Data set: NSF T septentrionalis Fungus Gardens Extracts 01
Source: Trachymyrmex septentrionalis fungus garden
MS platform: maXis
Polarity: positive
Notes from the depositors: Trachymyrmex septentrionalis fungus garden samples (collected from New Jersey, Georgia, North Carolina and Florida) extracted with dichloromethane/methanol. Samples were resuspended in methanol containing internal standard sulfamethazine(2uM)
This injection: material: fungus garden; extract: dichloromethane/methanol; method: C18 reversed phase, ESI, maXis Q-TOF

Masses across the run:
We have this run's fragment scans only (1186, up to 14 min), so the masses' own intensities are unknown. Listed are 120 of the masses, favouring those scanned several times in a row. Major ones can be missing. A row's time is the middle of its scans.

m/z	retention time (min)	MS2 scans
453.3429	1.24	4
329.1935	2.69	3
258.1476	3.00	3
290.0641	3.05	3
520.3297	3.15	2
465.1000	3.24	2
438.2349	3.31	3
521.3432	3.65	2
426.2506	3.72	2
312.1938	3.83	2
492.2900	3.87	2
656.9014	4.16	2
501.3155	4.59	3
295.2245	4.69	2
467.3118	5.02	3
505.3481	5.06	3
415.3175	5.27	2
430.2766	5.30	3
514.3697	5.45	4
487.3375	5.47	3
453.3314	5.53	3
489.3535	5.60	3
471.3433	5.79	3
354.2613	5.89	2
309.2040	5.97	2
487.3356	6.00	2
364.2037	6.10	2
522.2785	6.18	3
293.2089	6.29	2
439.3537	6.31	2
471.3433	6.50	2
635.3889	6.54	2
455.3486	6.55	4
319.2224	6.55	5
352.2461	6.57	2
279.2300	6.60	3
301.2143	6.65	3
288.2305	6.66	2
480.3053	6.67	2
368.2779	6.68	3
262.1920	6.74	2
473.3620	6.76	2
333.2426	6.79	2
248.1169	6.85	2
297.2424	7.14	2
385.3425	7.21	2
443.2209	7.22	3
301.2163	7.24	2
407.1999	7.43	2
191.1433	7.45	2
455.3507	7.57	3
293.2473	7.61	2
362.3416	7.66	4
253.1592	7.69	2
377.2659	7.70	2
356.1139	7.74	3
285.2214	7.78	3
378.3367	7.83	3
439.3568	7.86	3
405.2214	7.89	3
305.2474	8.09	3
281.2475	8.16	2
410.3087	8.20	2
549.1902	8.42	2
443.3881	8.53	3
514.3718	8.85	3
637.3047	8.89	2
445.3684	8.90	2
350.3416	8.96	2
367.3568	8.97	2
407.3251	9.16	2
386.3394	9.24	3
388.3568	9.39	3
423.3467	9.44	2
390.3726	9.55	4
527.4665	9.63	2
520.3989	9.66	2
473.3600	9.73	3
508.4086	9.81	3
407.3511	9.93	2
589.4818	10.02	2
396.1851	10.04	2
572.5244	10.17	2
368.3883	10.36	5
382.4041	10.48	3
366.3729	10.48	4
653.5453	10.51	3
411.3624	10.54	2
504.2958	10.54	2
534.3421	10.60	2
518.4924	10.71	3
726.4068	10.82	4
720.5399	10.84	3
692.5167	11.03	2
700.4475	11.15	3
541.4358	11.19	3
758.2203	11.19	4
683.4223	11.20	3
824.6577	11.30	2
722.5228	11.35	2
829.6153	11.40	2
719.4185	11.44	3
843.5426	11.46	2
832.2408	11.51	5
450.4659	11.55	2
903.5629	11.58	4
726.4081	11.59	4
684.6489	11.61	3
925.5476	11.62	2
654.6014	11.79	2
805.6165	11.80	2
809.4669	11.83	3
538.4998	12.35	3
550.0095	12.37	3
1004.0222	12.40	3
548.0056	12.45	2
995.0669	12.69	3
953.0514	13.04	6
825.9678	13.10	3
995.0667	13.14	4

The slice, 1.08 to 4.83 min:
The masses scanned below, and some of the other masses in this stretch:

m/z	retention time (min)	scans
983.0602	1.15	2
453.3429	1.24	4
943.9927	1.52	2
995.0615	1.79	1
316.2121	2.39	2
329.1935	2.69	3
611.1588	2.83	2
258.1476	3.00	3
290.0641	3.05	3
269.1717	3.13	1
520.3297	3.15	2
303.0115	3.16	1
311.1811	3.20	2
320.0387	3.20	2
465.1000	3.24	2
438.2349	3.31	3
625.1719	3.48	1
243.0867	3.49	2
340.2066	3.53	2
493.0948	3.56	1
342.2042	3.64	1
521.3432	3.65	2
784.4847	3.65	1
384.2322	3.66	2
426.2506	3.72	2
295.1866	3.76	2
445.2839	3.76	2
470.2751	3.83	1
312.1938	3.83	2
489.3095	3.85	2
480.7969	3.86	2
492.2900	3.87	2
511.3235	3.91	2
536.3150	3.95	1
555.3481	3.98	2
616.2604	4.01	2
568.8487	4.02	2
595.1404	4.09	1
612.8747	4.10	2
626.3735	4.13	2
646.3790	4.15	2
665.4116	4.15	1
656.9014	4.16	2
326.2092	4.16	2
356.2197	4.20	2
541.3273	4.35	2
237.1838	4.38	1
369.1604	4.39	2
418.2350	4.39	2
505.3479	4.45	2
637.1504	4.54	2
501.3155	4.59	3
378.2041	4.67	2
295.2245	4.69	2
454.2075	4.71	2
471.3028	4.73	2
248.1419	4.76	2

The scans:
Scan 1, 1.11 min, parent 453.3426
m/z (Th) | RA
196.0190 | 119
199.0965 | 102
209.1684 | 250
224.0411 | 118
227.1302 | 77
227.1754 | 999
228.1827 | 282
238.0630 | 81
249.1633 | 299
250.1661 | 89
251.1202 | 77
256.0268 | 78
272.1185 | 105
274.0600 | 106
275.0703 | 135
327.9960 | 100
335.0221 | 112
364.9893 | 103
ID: Best ion formula, uncertain: C24H45N4O4+. This scan alone may not settle the call.
Peak formulas, by exact mass:
  199.0965 C10H15O4+
  227.1754 C12H23N2O2+
  249.1633 C19H21+

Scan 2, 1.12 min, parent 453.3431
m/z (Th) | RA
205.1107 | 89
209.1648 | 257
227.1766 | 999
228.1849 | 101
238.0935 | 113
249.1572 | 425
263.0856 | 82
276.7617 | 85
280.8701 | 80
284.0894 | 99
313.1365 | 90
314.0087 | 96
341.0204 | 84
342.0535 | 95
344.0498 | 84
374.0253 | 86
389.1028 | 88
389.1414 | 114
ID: Best ion formula, uncertain: C24H45N4O4+. This scan alone may not settle the call.

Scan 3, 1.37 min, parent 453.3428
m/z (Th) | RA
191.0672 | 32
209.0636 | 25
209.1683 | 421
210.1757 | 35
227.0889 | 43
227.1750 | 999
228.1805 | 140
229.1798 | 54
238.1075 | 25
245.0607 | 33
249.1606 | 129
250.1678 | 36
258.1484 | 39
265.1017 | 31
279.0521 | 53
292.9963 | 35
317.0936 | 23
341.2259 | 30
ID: Best ion formula, uncertain: C24H45N4O4+. This scan alone may not settle the call.
Peak formulas, by exact mass:
  227.1750 C12H23N2O2+
  249.1606 C14H21N2O2+

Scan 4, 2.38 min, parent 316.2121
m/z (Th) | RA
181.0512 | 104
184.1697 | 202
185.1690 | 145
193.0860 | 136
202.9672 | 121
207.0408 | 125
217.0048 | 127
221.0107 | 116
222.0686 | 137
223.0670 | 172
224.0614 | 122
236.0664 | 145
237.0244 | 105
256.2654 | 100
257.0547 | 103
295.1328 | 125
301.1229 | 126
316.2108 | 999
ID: Best ion formula, uncertain: C16H30NO5+. Some main peaks are unassigned, so the spectrum may be mixed.

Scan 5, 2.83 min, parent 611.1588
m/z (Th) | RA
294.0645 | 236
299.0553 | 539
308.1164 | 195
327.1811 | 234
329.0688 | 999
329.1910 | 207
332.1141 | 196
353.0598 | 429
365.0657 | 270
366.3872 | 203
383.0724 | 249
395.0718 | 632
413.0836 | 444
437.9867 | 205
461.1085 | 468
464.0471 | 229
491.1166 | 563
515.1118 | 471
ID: Ion formula C27H31O16+; adduct and structure open.

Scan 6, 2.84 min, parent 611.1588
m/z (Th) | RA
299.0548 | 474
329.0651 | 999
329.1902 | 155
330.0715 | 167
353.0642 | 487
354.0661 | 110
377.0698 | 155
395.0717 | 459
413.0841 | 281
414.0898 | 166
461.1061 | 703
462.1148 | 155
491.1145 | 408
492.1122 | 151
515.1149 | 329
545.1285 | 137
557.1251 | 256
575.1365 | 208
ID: Ion formula C27H31O16+; adduct and structure open. This scan alone may not settle the call.
Peak formulas, by exact mass:
  299.0548 C16H11O6+
  329.0651 C17H13O7+
  330.0715 C17H14O7+•
  353.0642 C19H13O7+
  377.0698 C14H17O12+
  461.1061 C22H21O11+
  462.1148 C22H22O11+•
  492.1122 C19H24O15+•
  545.1285 C26H25O13+
  575.1365 C27H27O14+ (loss of 2 H2O)

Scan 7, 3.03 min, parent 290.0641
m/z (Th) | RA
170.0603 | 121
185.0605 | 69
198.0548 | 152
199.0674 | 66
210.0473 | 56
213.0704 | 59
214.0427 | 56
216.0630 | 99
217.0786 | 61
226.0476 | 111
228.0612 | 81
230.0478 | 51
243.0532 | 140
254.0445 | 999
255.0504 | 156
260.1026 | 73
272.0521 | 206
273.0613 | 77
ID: Ion formula C14H12NO6+; adduct and structure open. This ion alone may not settle the call.
Peak formulas, by exact mass:
  170.0603 C11H8NO+
  185.0605 C12H9O2+
  198.0548 C12H8NO2+ (loss of C2H4O4)
  226.0476 C10H10O6+•
  243.0532 C13H9NO4+•
  254.0445 C14H8NO4+ (loss of 2 H2O)

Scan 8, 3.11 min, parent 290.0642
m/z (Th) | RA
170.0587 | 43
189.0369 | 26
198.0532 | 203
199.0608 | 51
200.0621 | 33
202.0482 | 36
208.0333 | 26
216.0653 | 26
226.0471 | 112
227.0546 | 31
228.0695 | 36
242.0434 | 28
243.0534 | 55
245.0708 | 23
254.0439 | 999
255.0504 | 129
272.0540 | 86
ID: Ion C14H12NO6+, likely [M+H]+ of C14H11NO6; structure open.
Candidates for C14H11NO6 [M+H]+, with the chance of each:
  5-(3-carboxy-4-hydroxyanilino)-2-hydroxybenzoic acid, O=C(O)c1cc(Nc2ccc(O)c(C(=O)O)c2)ccc1O: 0.18
  something else: 0.82
Peak formulas, by exact mass:
  226.0471 C10H10O6+•
  254.0439 C14H8NO4+ (loss of 2 H2O)
  272.0540 C14H10NO5+ (loss of H2O)

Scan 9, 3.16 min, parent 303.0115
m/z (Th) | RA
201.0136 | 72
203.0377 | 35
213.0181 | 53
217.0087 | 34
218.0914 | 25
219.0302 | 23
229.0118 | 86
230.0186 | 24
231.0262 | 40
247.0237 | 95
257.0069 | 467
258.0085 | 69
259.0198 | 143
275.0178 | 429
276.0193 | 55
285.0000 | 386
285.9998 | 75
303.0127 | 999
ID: [M+H]+ of C14H6O8; best candidate, uncertain: Ellagic acid, O=c1oc2c(O)c(O)cc3c(=O)oc4c(O)c(O)cc1c4c23. This scan alone may not settle the call.
Candidates for C14H6O8 [M+H]+, with the chance of each:
  Ellagic acid, O=c1oc2c(O)c(O)cc3c(=O)oc4c(O)c(O)cc1c4c23: 0.51
  O=c1oc2c(O)c(O)c(O)c3c(=O)oc4cc(O)cc1c4c23: 0.04
  something else: 0.45
Peak formulas, by exact mass:
  247.0237 C12H7O6+ (loss of C2O2)
  275.0178 C13H7O7+ (loss of CO)
  303.0127 C14H7O8+ precursor

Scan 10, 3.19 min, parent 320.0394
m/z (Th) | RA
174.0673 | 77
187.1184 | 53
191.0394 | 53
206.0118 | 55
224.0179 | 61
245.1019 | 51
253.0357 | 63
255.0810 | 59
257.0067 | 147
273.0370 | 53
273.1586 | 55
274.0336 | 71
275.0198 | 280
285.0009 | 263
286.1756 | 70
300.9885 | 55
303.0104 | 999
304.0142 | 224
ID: Appears at about the same time as scan 9, and the two masses fit one molecule, C14H6O8, as [M+H]+ there and [M+NH4]+ here. So this ion is probably C14H10NO8+.

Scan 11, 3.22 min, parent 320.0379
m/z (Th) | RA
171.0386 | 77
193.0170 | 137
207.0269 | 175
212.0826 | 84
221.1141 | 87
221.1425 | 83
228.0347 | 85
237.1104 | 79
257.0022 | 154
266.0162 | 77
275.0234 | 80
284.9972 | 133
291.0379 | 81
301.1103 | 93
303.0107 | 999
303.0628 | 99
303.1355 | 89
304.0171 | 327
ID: Comes out with scan 9, and together they fit one molecule, C14H6O8, as [M+H]+ there and [M+NH4]+ here. That would make the ion C14H10NO8+.

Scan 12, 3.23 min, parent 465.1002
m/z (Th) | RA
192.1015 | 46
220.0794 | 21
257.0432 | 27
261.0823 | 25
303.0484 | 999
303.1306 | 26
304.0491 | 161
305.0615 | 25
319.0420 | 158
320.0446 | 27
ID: Ion formula C21H21O12+; adduct and structure open. This scan alone may not settle the call.
Peak formulas, by exact mass:
  303.0484 C15H11O7+

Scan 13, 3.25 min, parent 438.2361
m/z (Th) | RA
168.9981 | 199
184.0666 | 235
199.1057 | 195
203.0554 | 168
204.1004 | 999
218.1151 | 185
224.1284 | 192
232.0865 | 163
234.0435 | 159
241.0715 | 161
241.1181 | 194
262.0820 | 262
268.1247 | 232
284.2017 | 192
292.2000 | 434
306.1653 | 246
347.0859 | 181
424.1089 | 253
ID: Best ion formula, uncertain: C25H32N3O4+. This scan alone may not settle the call.

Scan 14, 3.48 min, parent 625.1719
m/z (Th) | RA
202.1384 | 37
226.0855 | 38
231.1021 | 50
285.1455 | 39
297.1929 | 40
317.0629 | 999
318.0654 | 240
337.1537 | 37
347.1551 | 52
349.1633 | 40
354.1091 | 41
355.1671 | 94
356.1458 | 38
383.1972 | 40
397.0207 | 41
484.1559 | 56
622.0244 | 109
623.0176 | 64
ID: Best ion formula, uncertain: C26H34NaO16+.
Peak formulas, by exact mass:
  231.1021 C14H15O3+
  317.0629 C14H14NaO7+
  347.1551 C12H27O11+
  397.0207 C10H14NaO15+

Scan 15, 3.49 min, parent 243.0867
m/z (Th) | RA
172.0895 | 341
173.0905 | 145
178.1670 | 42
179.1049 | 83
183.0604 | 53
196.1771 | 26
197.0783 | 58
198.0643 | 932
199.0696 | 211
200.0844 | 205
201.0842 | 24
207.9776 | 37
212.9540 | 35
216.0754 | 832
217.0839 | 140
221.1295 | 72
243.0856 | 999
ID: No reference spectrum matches. No formula scored well. Neutral losses: HCN to 216.0754, CH3NO to 198.0643.

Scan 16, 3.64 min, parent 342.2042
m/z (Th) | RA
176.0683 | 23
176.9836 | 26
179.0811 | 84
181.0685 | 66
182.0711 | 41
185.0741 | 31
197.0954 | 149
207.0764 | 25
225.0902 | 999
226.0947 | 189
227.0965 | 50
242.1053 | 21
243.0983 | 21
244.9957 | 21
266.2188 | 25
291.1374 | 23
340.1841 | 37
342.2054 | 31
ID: Best ion formula, uncertain: C21H28NO3+. This scan alone may not settle the call.
Peak formulas, by exact mass:
  197.0954 C14H13O+
  225.0902 C15H13O2+
  342.2054 C21H28NO3+ precursor

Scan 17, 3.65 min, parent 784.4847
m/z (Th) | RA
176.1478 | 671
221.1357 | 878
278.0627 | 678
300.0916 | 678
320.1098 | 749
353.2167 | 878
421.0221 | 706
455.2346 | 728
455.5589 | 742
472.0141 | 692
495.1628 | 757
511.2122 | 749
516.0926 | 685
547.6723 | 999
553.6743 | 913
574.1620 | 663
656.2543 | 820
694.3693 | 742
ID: Best ion formula, uncertain: C34H74NO18+. This scan alone may not settle the call.

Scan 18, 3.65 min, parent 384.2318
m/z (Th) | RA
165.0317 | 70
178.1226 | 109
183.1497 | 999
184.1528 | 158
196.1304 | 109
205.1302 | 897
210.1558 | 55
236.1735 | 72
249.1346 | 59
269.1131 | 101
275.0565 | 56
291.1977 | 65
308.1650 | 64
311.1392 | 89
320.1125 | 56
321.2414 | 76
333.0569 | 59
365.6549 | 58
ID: Best ion formula, uncertain: C19H34N3O3S+. Some main peaks are unassigned, so the spectrum may be mixed.

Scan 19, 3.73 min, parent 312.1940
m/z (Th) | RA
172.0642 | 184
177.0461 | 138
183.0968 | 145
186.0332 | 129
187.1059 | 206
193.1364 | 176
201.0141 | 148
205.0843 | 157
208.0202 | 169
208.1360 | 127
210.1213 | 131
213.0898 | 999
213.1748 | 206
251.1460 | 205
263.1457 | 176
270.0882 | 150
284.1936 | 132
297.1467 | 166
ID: Best ion formula, uncertain: C20H26NO2+. This scan alone may not settle the call. Some main peaks are unassigned, so the spectrum may be mixed.

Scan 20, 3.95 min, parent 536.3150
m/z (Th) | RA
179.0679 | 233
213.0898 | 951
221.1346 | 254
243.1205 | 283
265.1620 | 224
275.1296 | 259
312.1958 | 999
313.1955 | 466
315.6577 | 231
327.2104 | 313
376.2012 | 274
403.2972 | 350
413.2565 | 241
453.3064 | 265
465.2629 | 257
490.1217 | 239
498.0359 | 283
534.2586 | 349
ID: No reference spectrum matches. Candidate ion formulas, none certain: C28H46N3O5S+, score 0.19.

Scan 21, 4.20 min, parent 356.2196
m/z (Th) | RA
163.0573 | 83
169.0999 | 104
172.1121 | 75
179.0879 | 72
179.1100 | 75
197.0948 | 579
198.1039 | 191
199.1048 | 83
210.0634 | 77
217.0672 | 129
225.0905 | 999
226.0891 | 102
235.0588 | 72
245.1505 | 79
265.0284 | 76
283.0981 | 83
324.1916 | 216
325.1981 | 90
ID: Best ion formula, uncertain: C22H30NO3+. This scan alone may not settle the call.
Peak formulas, by exact mass:
  172.1121 C12H14N+
  198.1039 C14H14O+•
  225.0905 C15H13O2+

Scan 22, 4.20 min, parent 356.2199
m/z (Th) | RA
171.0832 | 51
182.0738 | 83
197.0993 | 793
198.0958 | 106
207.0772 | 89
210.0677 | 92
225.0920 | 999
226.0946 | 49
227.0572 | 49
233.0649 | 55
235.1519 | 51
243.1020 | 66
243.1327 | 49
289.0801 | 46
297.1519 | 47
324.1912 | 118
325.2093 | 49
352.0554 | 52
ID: Best ion formula, uncertain: C22H30NO3+. This scan alone may not settle the call. Some main peaks are unassigned, so the spectrum may be mixed.

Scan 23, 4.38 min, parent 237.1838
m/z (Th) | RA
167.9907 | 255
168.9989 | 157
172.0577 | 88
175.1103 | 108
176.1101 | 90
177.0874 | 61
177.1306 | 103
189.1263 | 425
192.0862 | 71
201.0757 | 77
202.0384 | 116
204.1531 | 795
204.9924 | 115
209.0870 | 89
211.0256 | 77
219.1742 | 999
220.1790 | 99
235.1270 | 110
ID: Best ion formula, uncertain: C15H25O2+. Some main peaks are unassigned, so the spectrum may be mixed.

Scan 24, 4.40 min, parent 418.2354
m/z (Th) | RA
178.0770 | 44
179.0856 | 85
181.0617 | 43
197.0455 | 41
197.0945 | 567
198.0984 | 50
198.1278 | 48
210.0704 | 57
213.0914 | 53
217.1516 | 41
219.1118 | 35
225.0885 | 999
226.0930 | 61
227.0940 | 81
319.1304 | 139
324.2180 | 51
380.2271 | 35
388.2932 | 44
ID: Best ion formula, uncertain: C27H32NO3+. This scan alone may not settle the call. Some main peaks are unassigned, so the spectrum may be mixed.

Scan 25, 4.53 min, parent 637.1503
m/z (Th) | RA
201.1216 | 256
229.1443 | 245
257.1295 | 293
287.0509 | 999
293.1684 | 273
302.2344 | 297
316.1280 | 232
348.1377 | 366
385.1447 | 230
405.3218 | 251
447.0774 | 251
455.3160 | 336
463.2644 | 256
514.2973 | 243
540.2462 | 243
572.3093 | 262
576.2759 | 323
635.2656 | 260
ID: Best ion formula, uncertain: C27H29N2O16+.

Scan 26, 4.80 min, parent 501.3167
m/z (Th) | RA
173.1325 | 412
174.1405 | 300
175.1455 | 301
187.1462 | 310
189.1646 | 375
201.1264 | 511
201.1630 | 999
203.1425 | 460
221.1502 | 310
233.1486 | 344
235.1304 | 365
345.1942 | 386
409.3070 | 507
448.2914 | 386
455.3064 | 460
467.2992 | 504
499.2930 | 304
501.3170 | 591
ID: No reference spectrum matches. No formula scored well.

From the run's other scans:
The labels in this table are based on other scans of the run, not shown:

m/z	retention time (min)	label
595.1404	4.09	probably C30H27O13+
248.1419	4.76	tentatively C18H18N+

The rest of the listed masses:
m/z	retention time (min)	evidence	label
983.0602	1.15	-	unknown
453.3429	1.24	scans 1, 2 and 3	tentatively C24H45N4O4+
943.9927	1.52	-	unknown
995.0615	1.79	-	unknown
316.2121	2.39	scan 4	tentatively C16H30NO5+ (the spectrum may be mixed)
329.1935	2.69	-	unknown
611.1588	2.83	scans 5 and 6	probably C27H31O16+
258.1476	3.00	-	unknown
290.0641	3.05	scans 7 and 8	probably C14H11NO6 [M+H]+
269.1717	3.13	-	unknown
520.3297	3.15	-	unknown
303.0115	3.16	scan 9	tentatively Ellagic acid, C14H6O8 [M+H]+
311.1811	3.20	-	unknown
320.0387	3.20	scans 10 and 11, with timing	probably [M+NH4]+ of the molecule that gives 303.0115 (tentatively Ellagic acid)
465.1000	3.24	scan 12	probably C21H21O12+
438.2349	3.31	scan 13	tentatively C25H32N3O4+
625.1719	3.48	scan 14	tentatively C26H34NaO16+
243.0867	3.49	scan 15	unknown
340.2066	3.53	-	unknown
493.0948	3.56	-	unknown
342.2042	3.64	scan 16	tentatively C21H28NO3+
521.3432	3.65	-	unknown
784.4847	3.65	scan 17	tentatively C34H74NO18+
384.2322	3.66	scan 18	tentatively C19H34N3O3S+ (the spectrum may be mixed)
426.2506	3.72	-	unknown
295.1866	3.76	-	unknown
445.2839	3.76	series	probably a PEG-type polymer or detergent, in a series with steps of C2H4O
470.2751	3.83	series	probably a PEG-type polymer or detergent, in a series with steps of C2H4O
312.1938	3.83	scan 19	tentatively C20H26NO2+ (the spectrum may be mixed)
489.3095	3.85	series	probably a PEG-type polymer or detergent, in a series with steps of C2H4O
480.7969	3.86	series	probably a PEG-type polymer or detergent, in a series with steps of C2H4O
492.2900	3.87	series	probably a PEG-type polymer or detergent, in a series with steps of C2H4O
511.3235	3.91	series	probably a PEG-type polymer or detergent, in a series with steps of C2H4O
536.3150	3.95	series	probably a PEG-type polymer or detergent, in a series with steps of C2H4O
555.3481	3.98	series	probably a PEG-type polymer or detergent, in a series with steps of C2H4O
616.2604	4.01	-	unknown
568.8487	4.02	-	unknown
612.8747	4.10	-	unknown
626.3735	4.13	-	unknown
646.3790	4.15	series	probably a PEG-type polymer or detergent, in a series with steps of C2H4O
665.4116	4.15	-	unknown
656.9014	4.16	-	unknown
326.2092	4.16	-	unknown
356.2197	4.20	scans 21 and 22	tentatively C22H30NO3+
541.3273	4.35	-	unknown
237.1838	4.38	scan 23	tentatively C15H25O2+ (the spectrum may be mixed)
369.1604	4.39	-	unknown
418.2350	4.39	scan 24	tentatively C27H32NO3+ (the spectrum may be mixed)
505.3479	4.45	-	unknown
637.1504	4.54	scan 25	tentatively C27H29N2O16+
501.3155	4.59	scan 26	unknown
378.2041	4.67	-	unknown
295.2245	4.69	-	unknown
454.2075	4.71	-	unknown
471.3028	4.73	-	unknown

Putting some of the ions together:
- At 3.16 min, 2 masses probably come from one molecule, tentatively Ellagic acid (C14H6O8): 303.0115 [M+H]+ and 320.0387 [M+NH4]+.